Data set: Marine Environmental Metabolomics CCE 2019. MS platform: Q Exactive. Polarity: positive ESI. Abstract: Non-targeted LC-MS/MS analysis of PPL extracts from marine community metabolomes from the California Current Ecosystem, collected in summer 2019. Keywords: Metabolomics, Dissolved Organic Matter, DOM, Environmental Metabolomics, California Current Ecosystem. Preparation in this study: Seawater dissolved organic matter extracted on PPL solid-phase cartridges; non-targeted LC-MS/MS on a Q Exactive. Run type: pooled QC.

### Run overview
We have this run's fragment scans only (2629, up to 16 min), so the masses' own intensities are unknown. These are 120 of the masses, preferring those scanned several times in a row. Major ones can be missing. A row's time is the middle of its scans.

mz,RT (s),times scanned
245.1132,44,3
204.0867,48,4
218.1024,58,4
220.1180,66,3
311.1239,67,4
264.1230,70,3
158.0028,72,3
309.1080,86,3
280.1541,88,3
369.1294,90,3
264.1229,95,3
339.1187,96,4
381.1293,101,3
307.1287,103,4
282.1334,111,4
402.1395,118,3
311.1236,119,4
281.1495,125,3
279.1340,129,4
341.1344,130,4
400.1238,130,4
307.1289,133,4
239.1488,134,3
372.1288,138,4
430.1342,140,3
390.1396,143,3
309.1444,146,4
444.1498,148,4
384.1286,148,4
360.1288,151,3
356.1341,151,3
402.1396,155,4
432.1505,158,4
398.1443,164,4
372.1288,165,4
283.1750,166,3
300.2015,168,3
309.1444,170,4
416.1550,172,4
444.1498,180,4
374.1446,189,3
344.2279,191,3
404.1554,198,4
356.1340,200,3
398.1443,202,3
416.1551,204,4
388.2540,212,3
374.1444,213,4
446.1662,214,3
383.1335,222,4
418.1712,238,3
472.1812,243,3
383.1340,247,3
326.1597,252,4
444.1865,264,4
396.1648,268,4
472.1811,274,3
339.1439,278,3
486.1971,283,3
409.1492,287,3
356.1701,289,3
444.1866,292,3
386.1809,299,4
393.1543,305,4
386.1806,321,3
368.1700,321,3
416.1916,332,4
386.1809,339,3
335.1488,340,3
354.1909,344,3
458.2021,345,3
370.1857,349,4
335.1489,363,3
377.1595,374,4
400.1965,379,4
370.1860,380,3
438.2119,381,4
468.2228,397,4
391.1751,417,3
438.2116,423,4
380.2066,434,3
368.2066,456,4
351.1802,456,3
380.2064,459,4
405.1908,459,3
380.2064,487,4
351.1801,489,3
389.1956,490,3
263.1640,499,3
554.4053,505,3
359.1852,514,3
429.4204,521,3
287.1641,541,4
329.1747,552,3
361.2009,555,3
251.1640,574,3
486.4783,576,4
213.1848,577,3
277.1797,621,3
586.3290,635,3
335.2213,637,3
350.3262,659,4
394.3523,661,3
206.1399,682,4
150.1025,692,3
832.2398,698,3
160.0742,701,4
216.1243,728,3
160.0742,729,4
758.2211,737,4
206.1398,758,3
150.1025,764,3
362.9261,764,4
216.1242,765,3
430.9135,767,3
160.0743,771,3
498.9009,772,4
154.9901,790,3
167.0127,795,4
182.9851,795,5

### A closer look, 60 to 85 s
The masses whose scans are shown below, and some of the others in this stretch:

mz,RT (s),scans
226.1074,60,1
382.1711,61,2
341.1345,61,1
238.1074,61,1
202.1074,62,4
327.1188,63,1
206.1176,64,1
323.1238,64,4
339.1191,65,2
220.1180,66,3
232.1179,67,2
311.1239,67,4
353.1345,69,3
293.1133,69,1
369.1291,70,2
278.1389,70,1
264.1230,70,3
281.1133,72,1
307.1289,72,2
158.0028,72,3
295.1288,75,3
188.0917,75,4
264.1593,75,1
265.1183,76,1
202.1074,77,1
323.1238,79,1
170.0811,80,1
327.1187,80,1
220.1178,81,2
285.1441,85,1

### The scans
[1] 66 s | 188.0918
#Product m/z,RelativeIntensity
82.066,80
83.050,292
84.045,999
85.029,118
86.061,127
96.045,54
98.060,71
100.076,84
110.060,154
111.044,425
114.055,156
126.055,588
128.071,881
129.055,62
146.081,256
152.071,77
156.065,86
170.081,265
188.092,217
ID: The ion is C8H14NO4+. Likely class: Organooxygen compounds. Possibly formed in the source.
Peaks: 82.066: C5H8N+; 83.050: C5H7O+; 84.045: C4H6NO+; 85.029: C4H5O2+; 86.061: C4H8NO+; 96.045: C5H6NO+ (loss of C3H8O3); 98.060: C5H8NO+ (loss of C3H6O3); 100.076: C5H10NO+ (loss of C3H4O3); 110.060: C6H8NO+ (loss of C2H6O3); 111.044: C6H7O2+ (loss of C2H7NO2); 114.055: C5H8NO2+ (loss of C3H6O2); 126.055: C6H8NO2+ (loss of C2H6O2); 128.071: C6H10NO2+ (loss of C2H4O2); 129.055: C6H9O3+ (loss of C2H5NO); 146.081: C6H12NO3+ (loss of C2H2O); 152.071: C8H10NO2+ (loss of 2 H2O); 156.065: C7H10NO3+ (loss of CH4O); 170.081: C8H12NO3+ (loss of H2O); 188.092: precursor

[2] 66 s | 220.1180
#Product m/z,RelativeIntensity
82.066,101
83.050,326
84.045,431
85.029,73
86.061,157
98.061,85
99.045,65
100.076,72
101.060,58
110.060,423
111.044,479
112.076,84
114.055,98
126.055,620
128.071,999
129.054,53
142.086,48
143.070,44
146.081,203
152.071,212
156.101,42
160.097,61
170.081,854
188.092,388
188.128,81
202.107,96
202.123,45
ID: Ion C9H18NO5+, likely [M+H]+ of C9H17NO5; structure open.
Peaks: 82.066: C5H8N+; 83.050: C5H7O+; 84.045: C4H6NO+; 85.029: C4H5O2+; 86.061: C4H8NO+; 98.061: C5H8NO+; 99.045: C5H7O2+; 100.076: C5H10NO+; 101.060: C5H9O2+; 110.060: C6H8NO+; 111.044: C6H7O2+; 112.076: C6H10NO+; 114.055: C5H8NO2+; 126.055: C6H8NO2+; 128.071: C6H10NO2+ (loss of C3H8O3); 129.054: C6H9O3+ (loss of C3H9NO2); 142.086: C7H12NO2+ (loss of C2H6O3); 143.070: C7H11O3+ (loss of C2H7NO2); 146.081: C6H12NO3+ (loss of C3H6O2); 152.071: C8H10NO2+; 156.101: C8H14NO2+ (loss of CH2O2 + H2O); 160.097: C7H14NO3+ (loss of C2H4O2); 170.081: C8H12NO3+; 188.092: C8H14NO4+ (loss of CH4O); 202.107: C9H16NO4+ (loss of H2O)

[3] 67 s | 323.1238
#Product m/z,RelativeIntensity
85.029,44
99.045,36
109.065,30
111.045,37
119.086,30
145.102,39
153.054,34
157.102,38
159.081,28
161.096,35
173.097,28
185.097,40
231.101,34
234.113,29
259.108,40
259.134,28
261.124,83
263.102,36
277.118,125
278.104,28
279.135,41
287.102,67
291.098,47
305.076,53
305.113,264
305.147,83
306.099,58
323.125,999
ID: The ion is C15H19N2O6+.
Peaks: 85.029: C4H5O2+; 99.045: C5H7O2+; 109.065: C7H9O+; 111.045: C6H7O2+; 119.086: C9H11+; 153.054: C8H9O3+; 159.081: C11H11O+; 161.096: C11H13O+; 185.097: C13H13O+; 234.113: C13H16NO3+ (loss of C2H3NO3); 259.108: C14H15N2O3+ (loss of CH2O2 + H2O); 261.124: C14H17N2O3+ (loss of CH2O3); 277.118: C14H17N2O4+ (loss of CH2O2); 278.104: C14H16NO5+ (loss of CH3NO); 279.135: C14H19N2O4+ (loss of CO2); 291.098: C14H15N2O5+ (loss of CH4O); 305.113: C15H17N2O5+ (loss of H2O); 306.099: C15H16NO6+ (loss of NH3); 323.125: precursor

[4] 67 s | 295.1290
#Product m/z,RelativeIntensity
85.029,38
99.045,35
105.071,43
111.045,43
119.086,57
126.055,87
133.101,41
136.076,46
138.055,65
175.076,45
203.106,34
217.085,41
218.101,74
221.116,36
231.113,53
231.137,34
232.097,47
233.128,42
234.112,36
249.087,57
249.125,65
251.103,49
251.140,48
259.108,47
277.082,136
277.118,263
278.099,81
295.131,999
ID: The ion is C14H19N2O5+.
Peaks: 85.029: C4H5O2+; 99.045: C5H7O2+; 105.071: C8H9+; 111.045: C6H7O2+; 119.086: C9H11+; 126.055: C6H8NO2+; 136.076: C8H10NO+; 138.055: C7H8NO2+; 175.076: C11H11O2+; 203.106: C13H15O2+ (loss of CH4N2O3); 231.113: C13H15N2O2+ (loss of CH2O2 + H2O); 232.097: C13H14NO3+ (loss of CH5NO2); 233.128: C13H17N2O2+ (loss of CH2O3); 234.112: C13H16NO3+ (loss of CH3NO2); 249.087: C12H13N2O4+ (loss of C2H6O); 249.125: C13H17N2O3+ (loss of CH2O2); 251.103: C12H15N2O4+ (loss of C2H4O); 251.140: C13H19N2O3+ (loss of CO2); 259.108: C14H15N2O3+ (loss of 2 H2O); 277.118: C14H17N2O4+ (loss of H2O); 295.131: precursor

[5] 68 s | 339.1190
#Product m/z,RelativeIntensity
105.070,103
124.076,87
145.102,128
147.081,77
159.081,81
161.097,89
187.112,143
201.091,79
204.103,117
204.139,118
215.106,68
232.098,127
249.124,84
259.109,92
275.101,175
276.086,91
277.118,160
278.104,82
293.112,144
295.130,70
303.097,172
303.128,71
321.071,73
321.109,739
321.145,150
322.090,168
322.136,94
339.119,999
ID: Tentative composition C15H19N2O7+.
Peaks: 105.070: C8H9+; 124.076: C7H10NO+; 147.081: C10H11O+; 159.081: C11H11O+; 161.097: C11H13O+; 187.112: C13H15O+; 201.091: C13H13O2+; 204.103: C12H14NO2+; 204.139: C13H18NO+; 215.106: C14H15O2+; 232.098: C13H14NO3+; 249.124: C13H17N2O3+ (loss of C2H2O4); 259.109: C14H15N2O3+ (loss of CH4O4); 275.101: C11H17NO7+•; 277.118: C14H17N2O4+ (loss of CH2O3); 278.104: C14H16NO5+ (loss of CH3NO2); 295.130: C14H19N2O5+ (loss of CO2); 321.109: C15H17N2O6+ (loss of H2O); 339.119: precursor

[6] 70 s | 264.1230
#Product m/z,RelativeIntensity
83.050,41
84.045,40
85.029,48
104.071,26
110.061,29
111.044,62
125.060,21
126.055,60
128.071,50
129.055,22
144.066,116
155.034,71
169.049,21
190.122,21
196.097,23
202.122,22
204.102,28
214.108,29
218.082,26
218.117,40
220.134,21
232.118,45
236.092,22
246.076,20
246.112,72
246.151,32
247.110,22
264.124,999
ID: The ion is C14H18NO4+.
Peaks: 83.050: C5H7O+; 84.045: C4H6NO+; 85.029: C4H5O2+; 104.071: C4H10NO2+; 110.061: C6H8NO+; 111.044: C6H7O2+; 125.060: C7H9O2+; 126.055: C6H8NO2+; 128.071: C6H10NO2+; 129.055: C6H9O3+; 144.066: C6H10NO3+; 155.034: C7H7O4+; 169.049: C8H9O4+ (loss of C6H9N); 190.122: C12H16NO+ (loss of C2H2O3); 196.097: C10H14NO3+ (loss of C4H4O); 202.122: C13H16NO+ (loss of CH2O3); 204.102: C12H14NO2+ (loss of C2H4O2); 214.108: C10H16NO4+ (loss of C4H2); 218.082: C12H12NO3+ (loss of C2H6O); 218.117: C13H16NO2+ (loss of CH2O2); 220.134: C13H18NO2+ (loss of CO2); 236.092: C12H14NO4+ (loss of C2H4); 264.124: precursor

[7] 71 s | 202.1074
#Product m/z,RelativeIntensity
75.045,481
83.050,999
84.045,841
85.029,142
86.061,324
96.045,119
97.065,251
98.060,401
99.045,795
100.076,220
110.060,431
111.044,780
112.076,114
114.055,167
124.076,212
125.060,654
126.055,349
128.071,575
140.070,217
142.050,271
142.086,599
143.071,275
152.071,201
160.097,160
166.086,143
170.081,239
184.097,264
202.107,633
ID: The ion is C9H16NO4+.
Peaks: 75.045: C3H7O2+; 83.050: C5H7O+; 84.045: C4H6NO+; 85.029: C4H5O2+; 86.061: C4H8NO+; 96.045: C5H6NO+; 97.065: C6H9O+; 98.060: C5H8NO+; 99.045: C5H7O2+; 100.076: C5H10NO+; 110.060: C6H8NO+ (loss of C3H8O3); 111.044: C6H7O2+ (loss of C3H9NO2); 112.076: C6H10NO+ (loss of C3H6O3); 114.055: C5H8NO2+ (loss of C4H8O2); 124.076: C7H10NO+ (loss of C2H6O3); 125.060: C7H9O2+ (loss of C2H7NO2); 126.055: C6H8NO2+ (loss of C3H8O2); 128.071: C6H10NO2+ (loss of C3H6O2); 140.070: C7H10NO2+ (loss of C2H6O2); 142.050: C6H8NO3+ (loss of C3H8O); 142.086: C7H12NO2+ (loss of C2H4O2); 143.071: C7H11O3+ (loss of C2H5NO); 152.071: C8H10NO2+; 160.097: C7H14NO3+ (loss of C2H2O); 166.086: C9H12NO2+ (loss of 2 H2O); 170.081: C8H12NO3+ (loss of CH4O); 184.097: C9H14NO3+ (loss of H2O); 202.107: precursor

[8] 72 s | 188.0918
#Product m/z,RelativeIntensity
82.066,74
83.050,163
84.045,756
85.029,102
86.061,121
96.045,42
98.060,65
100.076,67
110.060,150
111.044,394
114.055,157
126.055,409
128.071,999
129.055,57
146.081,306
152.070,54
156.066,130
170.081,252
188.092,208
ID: The ion is C8H14NO4+. Possibly formed in the source.
Peaks: 82.066: C5H8N+; 83.050: C5H7O+; 84.045: C4H6NO+; 85.029: C4H5O2+; 86.061: C4H8NO+; 96.045: C5H6NO+ (loss of C3H8O3); 98.060: C5H8NO+ (loss of C3H6O3); 100.076: C5H10NO+ (loss of C3H4O3); 110.060: C6H8NO+ (loss of C2H6O3); 111.044: C6H7O2+ (loss of C2H7NO2); 114.055: C5H8NO2+ (loss of C3H6O2); 126.055: C6H8NO2+ (loss of C2H6O2); 128.071: C6H10NO2+ (loss of C2H4O2); 129.055: C6H9O3+ (loss of C2H5NO); 146.081: C6H12NO3+ (loss of C2H2O); 152.070: C8H10NO2+ (loss of 2 H2O); 156.066: C7H10NO3+ (loss of CH4O); 170.081: C8H12NO3+ (loss of H2O); 188.092: precursor

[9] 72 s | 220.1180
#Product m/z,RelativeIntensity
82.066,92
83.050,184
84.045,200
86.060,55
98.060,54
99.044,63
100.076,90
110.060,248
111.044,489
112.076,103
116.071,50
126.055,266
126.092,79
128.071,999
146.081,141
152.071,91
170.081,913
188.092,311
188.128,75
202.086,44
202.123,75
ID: Ion C9H18NO5+, likely [M+H]+ of C9H17NO5; structure open.
Peaks: 82.066: C5H8N+; 83.050: C5H7O+; 84.045: C4H6NO+; 86.060: C4H8NO+; 98.060: C5H8NO+; 99.044: C5H7O2+; 100.076: C5H10NO+; 110.060: C6H8NO+; 111.044: C6H7O2+; 112.076: C6H10NO+; 116.071: C5H10NO2+; 126.055: C6H8NO2+; 126.092: C7H12NO+ (loss of C2H6O4); 128.071: C6H10NO2+ (loss of C3H8O3); 146.081: C6H12NO3+ (loss of C3H6O2); 152.071: C8H10NO2+; 170.081: C8H12NO3+; 188.092: C8H14NO4+ (loss of CH4O)

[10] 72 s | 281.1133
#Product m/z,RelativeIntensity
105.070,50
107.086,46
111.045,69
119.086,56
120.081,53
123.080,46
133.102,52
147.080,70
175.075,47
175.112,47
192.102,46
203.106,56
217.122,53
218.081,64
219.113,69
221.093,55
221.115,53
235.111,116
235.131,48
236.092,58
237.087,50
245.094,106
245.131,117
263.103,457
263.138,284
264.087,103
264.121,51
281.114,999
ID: The ion is C13H17N2O5+.
Peaks: 105.070: C8H9+; 107.086: C8H11+; 111.045: C6H7O2+; 119.086: C9H11+; 120.081: C8H10N+; 123.080: C8H11O+; 147.080: C10H11O+; 175.075: C11H11O2+; 175.112: C12H15O+; 192.102: C11H14NO2+ (loss of C2H3NO3); 218.081: C12H12NO3+ (loss of CH5NO2); 219.113: C12H15N2O2+ (loss of CH2O3); 221.093: C11H13N2O3+ (loss of C2H4O2); 236.092: C12H14NO4+ (loss of CH3NO); 237.087: C11H13N2O4+ (loss of C2H4O); 263.103: C13H15N2O4+ (loss of H2O); 264.087: C13H14NO5+ (loss of NH3); 281.114: precursor

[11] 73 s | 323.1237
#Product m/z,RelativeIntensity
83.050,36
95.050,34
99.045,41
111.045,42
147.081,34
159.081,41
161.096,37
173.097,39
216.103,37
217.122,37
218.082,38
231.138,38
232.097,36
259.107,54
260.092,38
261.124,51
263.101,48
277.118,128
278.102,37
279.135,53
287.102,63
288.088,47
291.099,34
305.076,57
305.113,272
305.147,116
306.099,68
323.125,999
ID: The ion is C15H19N2O6+.
Peaks: 83.050: C5H7O+; 95.050: C6H7O+; 99.045: C5H7O2+; 111.045: C6H7O2+; 147.081: C10H11O+; 159.081: C11H11O+; 161.096: C11H13O+; 216.103: C13H14NO2+; 218.082: C12H12NO3+; 232.097: C13H14NO3+ (loss of C2H5NO3); 259.107: C11H17NO6+•; 260.092: C14H14NO4+ (loss of CH5NO2); 261.124: C14H17N2O3+ (loss of CH2O3); 277.118: C14H17N2O4+ (loss of CH2O2); 279.135: C14H19N2O4+ (loss of CO2); 288.088: C15H14NO5+ (loss of H2O + NH3); 291.099: C14H15N2O5+ (loss of CH4O); 305.113: C15H17N2O5+ (loss of H2O); 306.099: C15H16NO6+ (loss of NH3); 323.125: precursor

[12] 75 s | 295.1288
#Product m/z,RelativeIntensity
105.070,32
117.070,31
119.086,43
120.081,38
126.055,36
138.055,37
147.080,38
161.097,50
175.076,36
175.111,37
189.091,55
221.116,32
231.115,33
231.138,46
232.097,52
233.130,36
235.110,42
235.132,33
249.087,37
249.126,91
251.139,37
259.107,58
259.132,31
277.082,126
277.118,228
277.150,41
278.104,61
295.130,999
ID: The ion is C14H19N2O5+.
Peaks: 105.070: C8H9+; 117.070: C9H9+; 119.086: C9H11+; 120.081: C8H10N+; 126.055: C6H8NO2+; 138.055: C7H8NO2+; 147.080: C10H11O+; 161.097: C11H13O+; 175.076: C11H11O2+; 189.091: C12H13O2+; 232.097: C13H14NO3+ (loss of CH5NO2); 233.130: C13H17N2O2+ (loss of CH2O3); 249.087: C12H13N2O4+ (loss of C2H6O); 277.118: C14H17N2O4+ (loss of H2O); 278.104: C14H16NO5+ (loss of NH3); 295.130: precursor

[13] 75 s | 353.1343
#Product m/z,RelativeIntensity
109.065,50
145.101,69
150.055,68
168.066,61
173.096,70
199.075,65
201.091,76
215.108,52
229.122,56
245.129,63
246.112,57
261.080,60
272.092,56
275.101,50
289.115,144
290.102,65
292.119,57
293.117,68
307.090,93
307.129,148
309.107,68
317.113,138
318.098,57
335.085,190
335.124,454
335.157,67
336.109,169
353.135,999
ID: The ion is C16H21N2O7+.
Peaks: 109.065: C7H9O+; 150.055: C8H8NO2+; 168.066: C8H10NO3+; 199.075: C13H11O2+; 201.091: C13H13O2+; 215.108: C14H15O2+; 229.122: C15H17O2+; 245.129: C14H17N2O2+; 272.092: C15H14NO4+; 275.101: C11H17NO7+•; 292.119: C15H18NO5+ (loss of CH3NO2); 318.098: C16H16NO6+ (loss of H2O + NH3); 335.124: C16H19N2O6+ (loss of H2O); 336.109: C16H18NO7+ (loss of NH3); 353.135: precursor

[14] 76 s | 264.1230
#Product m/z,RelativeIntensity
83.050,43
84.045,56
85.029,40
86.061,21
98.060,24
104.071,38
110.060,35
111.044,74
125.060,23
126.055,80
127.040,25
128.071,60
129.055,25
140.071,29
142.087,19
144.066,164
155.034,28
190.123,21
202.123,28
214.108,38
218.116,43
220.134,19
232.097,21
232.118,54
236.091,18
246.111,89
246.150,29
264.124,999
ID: The ion is C14H18NO4+.
Peaks: 83.050: C5H7O+; 84.045: C4H6NO+; 85.029: C4H5O2+; 86.061: C4H8NO+; 98.060: C5H8NO+; 104.071: C4H10NO2+; 110.060: C6H8NO+; 111.044: C6H7O2+; 125.060: C7H9O2+; 126.055: C6H8NO2+; 127.040: C6H7O3+; 128.071: C6H10NO2+; 129.055: C6H9O3+; 140.071: C7H10NO2+; 142.087: C7H12NO2+; 144.066: C6H10NO3+; 155.034: C7H7O4+; 190.123: C12H16NO+ (loss of C2H2O3); 202.123: C13H16NO+ (loss of CH2O3); 214.108: C10H16NO4+ (loss of C4H2); 220.134: C13H18NO2+ (loss of CO2); 232.097: C13H14NO3+ (loss of CH4O); 264.124: precursor

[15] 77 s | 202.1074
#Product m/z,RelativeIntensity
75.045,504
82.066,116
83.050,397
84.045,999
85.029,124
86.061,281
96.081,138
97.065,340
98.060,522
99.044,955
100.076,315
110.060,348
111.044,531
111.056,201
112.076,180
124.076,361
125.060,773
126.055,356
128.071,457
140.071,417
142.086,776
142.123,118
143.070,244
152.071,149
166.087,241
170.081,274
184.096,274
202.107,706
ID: The ion is C9H16NO4+.
Peaks: 75.045: C3H7O2+; 82.066: C5H8N+; 83.050: C5H7O+; 84.045: C4H6NO+; 85.029: C4H5O2+; 86.061: C4H8NO+; 96.081: C6H10N+; 97.065: C6H9O+; 98.060: C5H8NO+; 99.044: C5H7O2+; 100.076: C5H10NO+; 110.060: C6H8NO+ (loss of C3H8O3); 111.044: C6H7O2+ (loss of C3H9NO2); 112.076: C6H10NO+ (loss of C3H6O3); 124.076: C7H10NO+ (loss of C2H6O3); 125.060: C7H9O2+ (loss of C2H7NO2); 126.055: C6H8NO2+ (loss of C3H8O2); 128.071: C6H10NO2+ (loss of C3H6O2); 140.071: C7H10NO2+ (loss of C2H6O2); 142.086: C7H12NO2+ (loss of C2H4O2); 143.070: C7H11O3+ (loss of C2H5NO); 152.071: C8H10NO2+; 166.087: C9H12NO2+ (loss of 2 H2O); 170.081: C8H12NO3+ (loss of CH4O); 202.107: precursor

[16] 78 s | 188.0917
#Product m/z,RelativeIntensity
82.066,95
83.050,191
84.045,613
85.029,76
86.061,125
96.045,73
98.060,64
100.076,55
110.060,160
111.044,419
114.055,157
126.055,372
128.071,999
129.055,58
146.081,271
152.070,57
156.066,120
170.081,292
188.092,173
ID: The ion is C8H14NO4+. Likely class: Organooxygen compounds. Possibly formed in the source.
Peaks: 82.066: C5H8N+; 83.050: C5H7O+; 84.045: C4H6NO+; 85.029: C4H5O2+; 86.061: C4H8NO+; 96.045: C5H6NO+ (loss of C3H8O3); 98.060: C5H8NO+ (loss of C3H6O3); 100.076: C5H10NO+ (loss of C3H4O3); 110.060: C6H8NO+ (loss of C2H6O3); 111.044: C6H7O2+ (loss of C2H7NO2); 114.055: C5H8NO2+ (loss of C3H6O2); 126.055: C6H8NO2+ (loss of C2H6O2); 128.071: C6H10NO2+ (loss of C2H4O2); 129.055: C6H9O3+ (loss of C2H5NO); 146.081: C6H12NO3+ (loss of C2H2O); 152.070: C8H10NO2+ (loss of 2 H2O); 156.066: C7H10NO3+ (loss of CH4O); 170.081: C8H12NO3+ (loss of H2O); 188.092: precursor

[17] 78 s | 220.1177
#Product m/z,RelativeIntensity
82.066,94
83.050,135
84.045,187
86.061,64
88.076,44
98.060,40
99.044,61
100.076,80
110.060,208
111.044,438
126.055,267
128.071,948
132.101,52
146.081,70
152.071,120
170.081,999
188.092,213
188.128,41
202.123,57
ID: Ion C9H18NO5+, likely [M+H]+ of C9H17NO5; structure open.
Peaks: 82.066: C5H8N+; 83.050: C5H7O+; 84.045: C4H6NO+; 86.061: C4H8NO+; 88.076: C4H10NO+; 98.060: C5H8NO+; 99.044: C5H7O2+; 100.076: C5H10NO+; 110.060: C6H8NO+; 111.044: C6H7O2+; 126.055: C6H8NO2+; 128.071: C6H10NO2+ (loss of C3H8O3); 132.101: C6H14NO2+ (loss of C3H4O3); 146.081: C6H12NO3+ (loss of C3H6O2); 152.071: C8H10NO2+; 170.081: C8H12NO3+; 188.092: C8H14NO4+ (loss of CH4O)

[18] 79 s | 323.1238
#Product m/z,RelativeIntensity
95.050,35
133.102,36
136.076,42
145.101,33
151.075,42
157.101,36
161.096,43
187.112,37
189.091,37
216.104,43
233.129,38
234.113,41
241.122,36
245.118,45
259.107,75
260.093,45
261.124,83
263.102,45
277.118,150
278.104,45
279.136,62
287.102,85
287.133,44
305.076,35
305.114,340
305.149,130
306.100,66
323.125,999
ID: The ion is C15H19N2O6+.
Peaks: 95.050: C6H7O+; 136.076: C8H10NO+; 151.075: C9H11O2+; 161.096: C11H13O+; 187.112: C13H15O+; 189.091: C12H13O2+; 233.129: C13H17N2O2+ (loss of C2H2O4); 234.113: C13H16NO3+ (loss of C2H3NO3); 260.093: C14H14NO4+ (loss of CH5NO2); 261.124: C14H17N2O3+ (loss of CH2O3); 277.118: C14H17N2O4+ (loss of CH2O2); 278.104: C14H16NO5+ (loss of CH3NO); 279.136: C14H19N2O4+ (loss of CO2); 305.114: C15H17N2O5+ (loss of H2O); 323.125: precursor

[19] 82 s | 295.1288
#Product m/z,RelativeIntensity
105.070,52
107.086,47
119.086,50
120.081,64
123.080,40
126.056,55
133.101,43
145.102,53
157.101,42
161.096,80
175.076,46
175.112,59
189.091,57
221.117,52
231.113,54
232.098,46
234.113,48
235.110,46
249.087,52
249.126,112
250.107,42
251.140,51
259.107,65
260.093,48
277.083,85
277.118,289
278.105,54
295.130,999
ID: The ion is C14H19N2O5+.
Peaks: 105.070: C8H9+; 107.086: C8H11+; 119.086: C9H11+; 120.081: C8H10N+; 123.080: C8H11O+; 126.056: C6H8NO2+; 161.096: C11H13O+; 175.076: C11H11O2+; 175.112: C12H15O+; 189.091: C12H13O2+; 221.117: C13H17O3+ (loss of CH2N2O2); 231.113: C13H15N2O2+ (loss of CH2O2 + H2O); 232.098: C13H14NO3+ (loss of CH5NO2); 234.113: C13H16NO3+ (loss of CH3NO2); 250.107: C13H16NO4+ (loss of CH3NO); 251.140: C13H19N2O3+ (loss of CO2); 260.093: C14H14NO4+ (loss of H2O + NH3); 277.118: C14H17N2O4+ (loss of H2O); 295.130: precursor

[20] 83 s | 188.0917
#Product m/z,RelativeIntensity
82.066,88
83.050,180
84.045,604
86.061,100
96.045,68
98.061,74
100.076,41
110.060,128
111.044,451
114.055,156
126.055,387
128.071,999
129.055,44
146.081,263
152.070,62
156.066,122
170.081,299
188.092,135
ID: The ion is C8H14NO4+. Possibly formed in the source.
Peaks: 82.066: C5H8N+; 83.050: C5H7O+; 84.045: C4H6NO+; 86.061: C4H8NO+; 96.045: C5H6NO+ (loss of C3H8O3); 98.061: C5H8NO+ (loss of C3H6O3); 100.076: C5H10NO+ (loss of C3H4O3); 110.060: C6H8NO+ (loss of C2H6O3); 111.044: C6H7O2+ (loss of C2H7NO2); 114.055: C5H8NO2+ (loss of C3H6O2); 126.055: C6H8NO2+ (loss of C2H6O2); 128.071: C6H10NO2+ (loss of C2H4O2); 129.055: C6H9O3+ (loss of C2H5NO); 146.081: C6H12NO3+ (loss of C2H2O); 152.070: C8H10NO2+ (loss of 2 H2O); 156.066: C7H10NO3+ (loss of CH4O); 170.081: C8H12NO3+ (loss of H2O); 188.092: precursor

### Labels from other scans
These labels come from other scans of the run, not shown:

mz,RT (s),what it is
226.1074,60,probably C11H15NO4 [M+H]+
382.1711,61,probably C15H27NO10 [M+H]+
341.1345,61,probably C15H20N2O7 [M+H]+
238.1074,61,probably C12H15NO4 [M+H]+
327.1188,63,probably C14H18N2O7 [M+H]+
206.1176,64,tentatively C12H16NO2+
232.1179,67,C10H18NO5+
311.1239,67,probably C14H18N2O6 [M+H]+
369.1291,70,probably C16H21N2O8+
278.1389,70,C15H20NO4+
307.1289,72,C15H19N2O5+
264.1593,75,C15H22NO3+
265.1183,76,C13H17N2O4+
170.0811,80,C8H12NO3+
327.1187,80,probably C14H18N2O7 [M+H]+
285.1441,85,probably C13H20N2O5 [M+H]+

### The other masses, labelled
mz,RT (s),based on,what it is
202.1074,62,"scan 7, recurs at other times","C9H16NO4+ (perhaps background, or a peak's tail)"
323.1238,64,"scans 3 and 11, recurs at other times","C15H19N2O6+ (perhaps background, or a peak's tail)"
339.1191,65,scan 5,tentatively C15H19N2O7+
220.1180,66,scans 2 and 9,probably C9H17NO5 [M+H]+
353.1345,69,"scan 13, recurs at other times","C16H21N2O7+ (perhaps background, or a peak's tail)"
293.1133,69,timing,probably [M+H-H2O]+ of the molecule that gives 311.1239 (C14H18N2O6)
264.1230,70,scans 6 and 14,C14H18NO4+
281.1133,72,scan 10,C13H17N2O5+
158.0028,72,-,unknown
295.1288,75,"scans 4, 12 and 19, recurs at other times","C14H19N2O5+ (perhaps background, or a peak's tail)"
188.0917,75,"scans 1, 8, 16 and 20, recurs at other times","C8H14NO4+ (perhaps background, or a peak's tail)"
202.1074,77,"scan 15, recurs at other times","C9H16NO4+ (perhaps background, or a peak's tail)"
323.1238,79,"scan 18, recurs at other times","C15H19N2O6+ (perhaps background, or a peak's tail)"
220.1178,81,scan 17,probably C9H17NO5 [M+H]+

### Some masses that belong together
- At 67 s, 2 masses probably come from one molecule, C14H18N2O6: 311.1239 [M+H]+ and 293.1133 [M+H-H2O]+.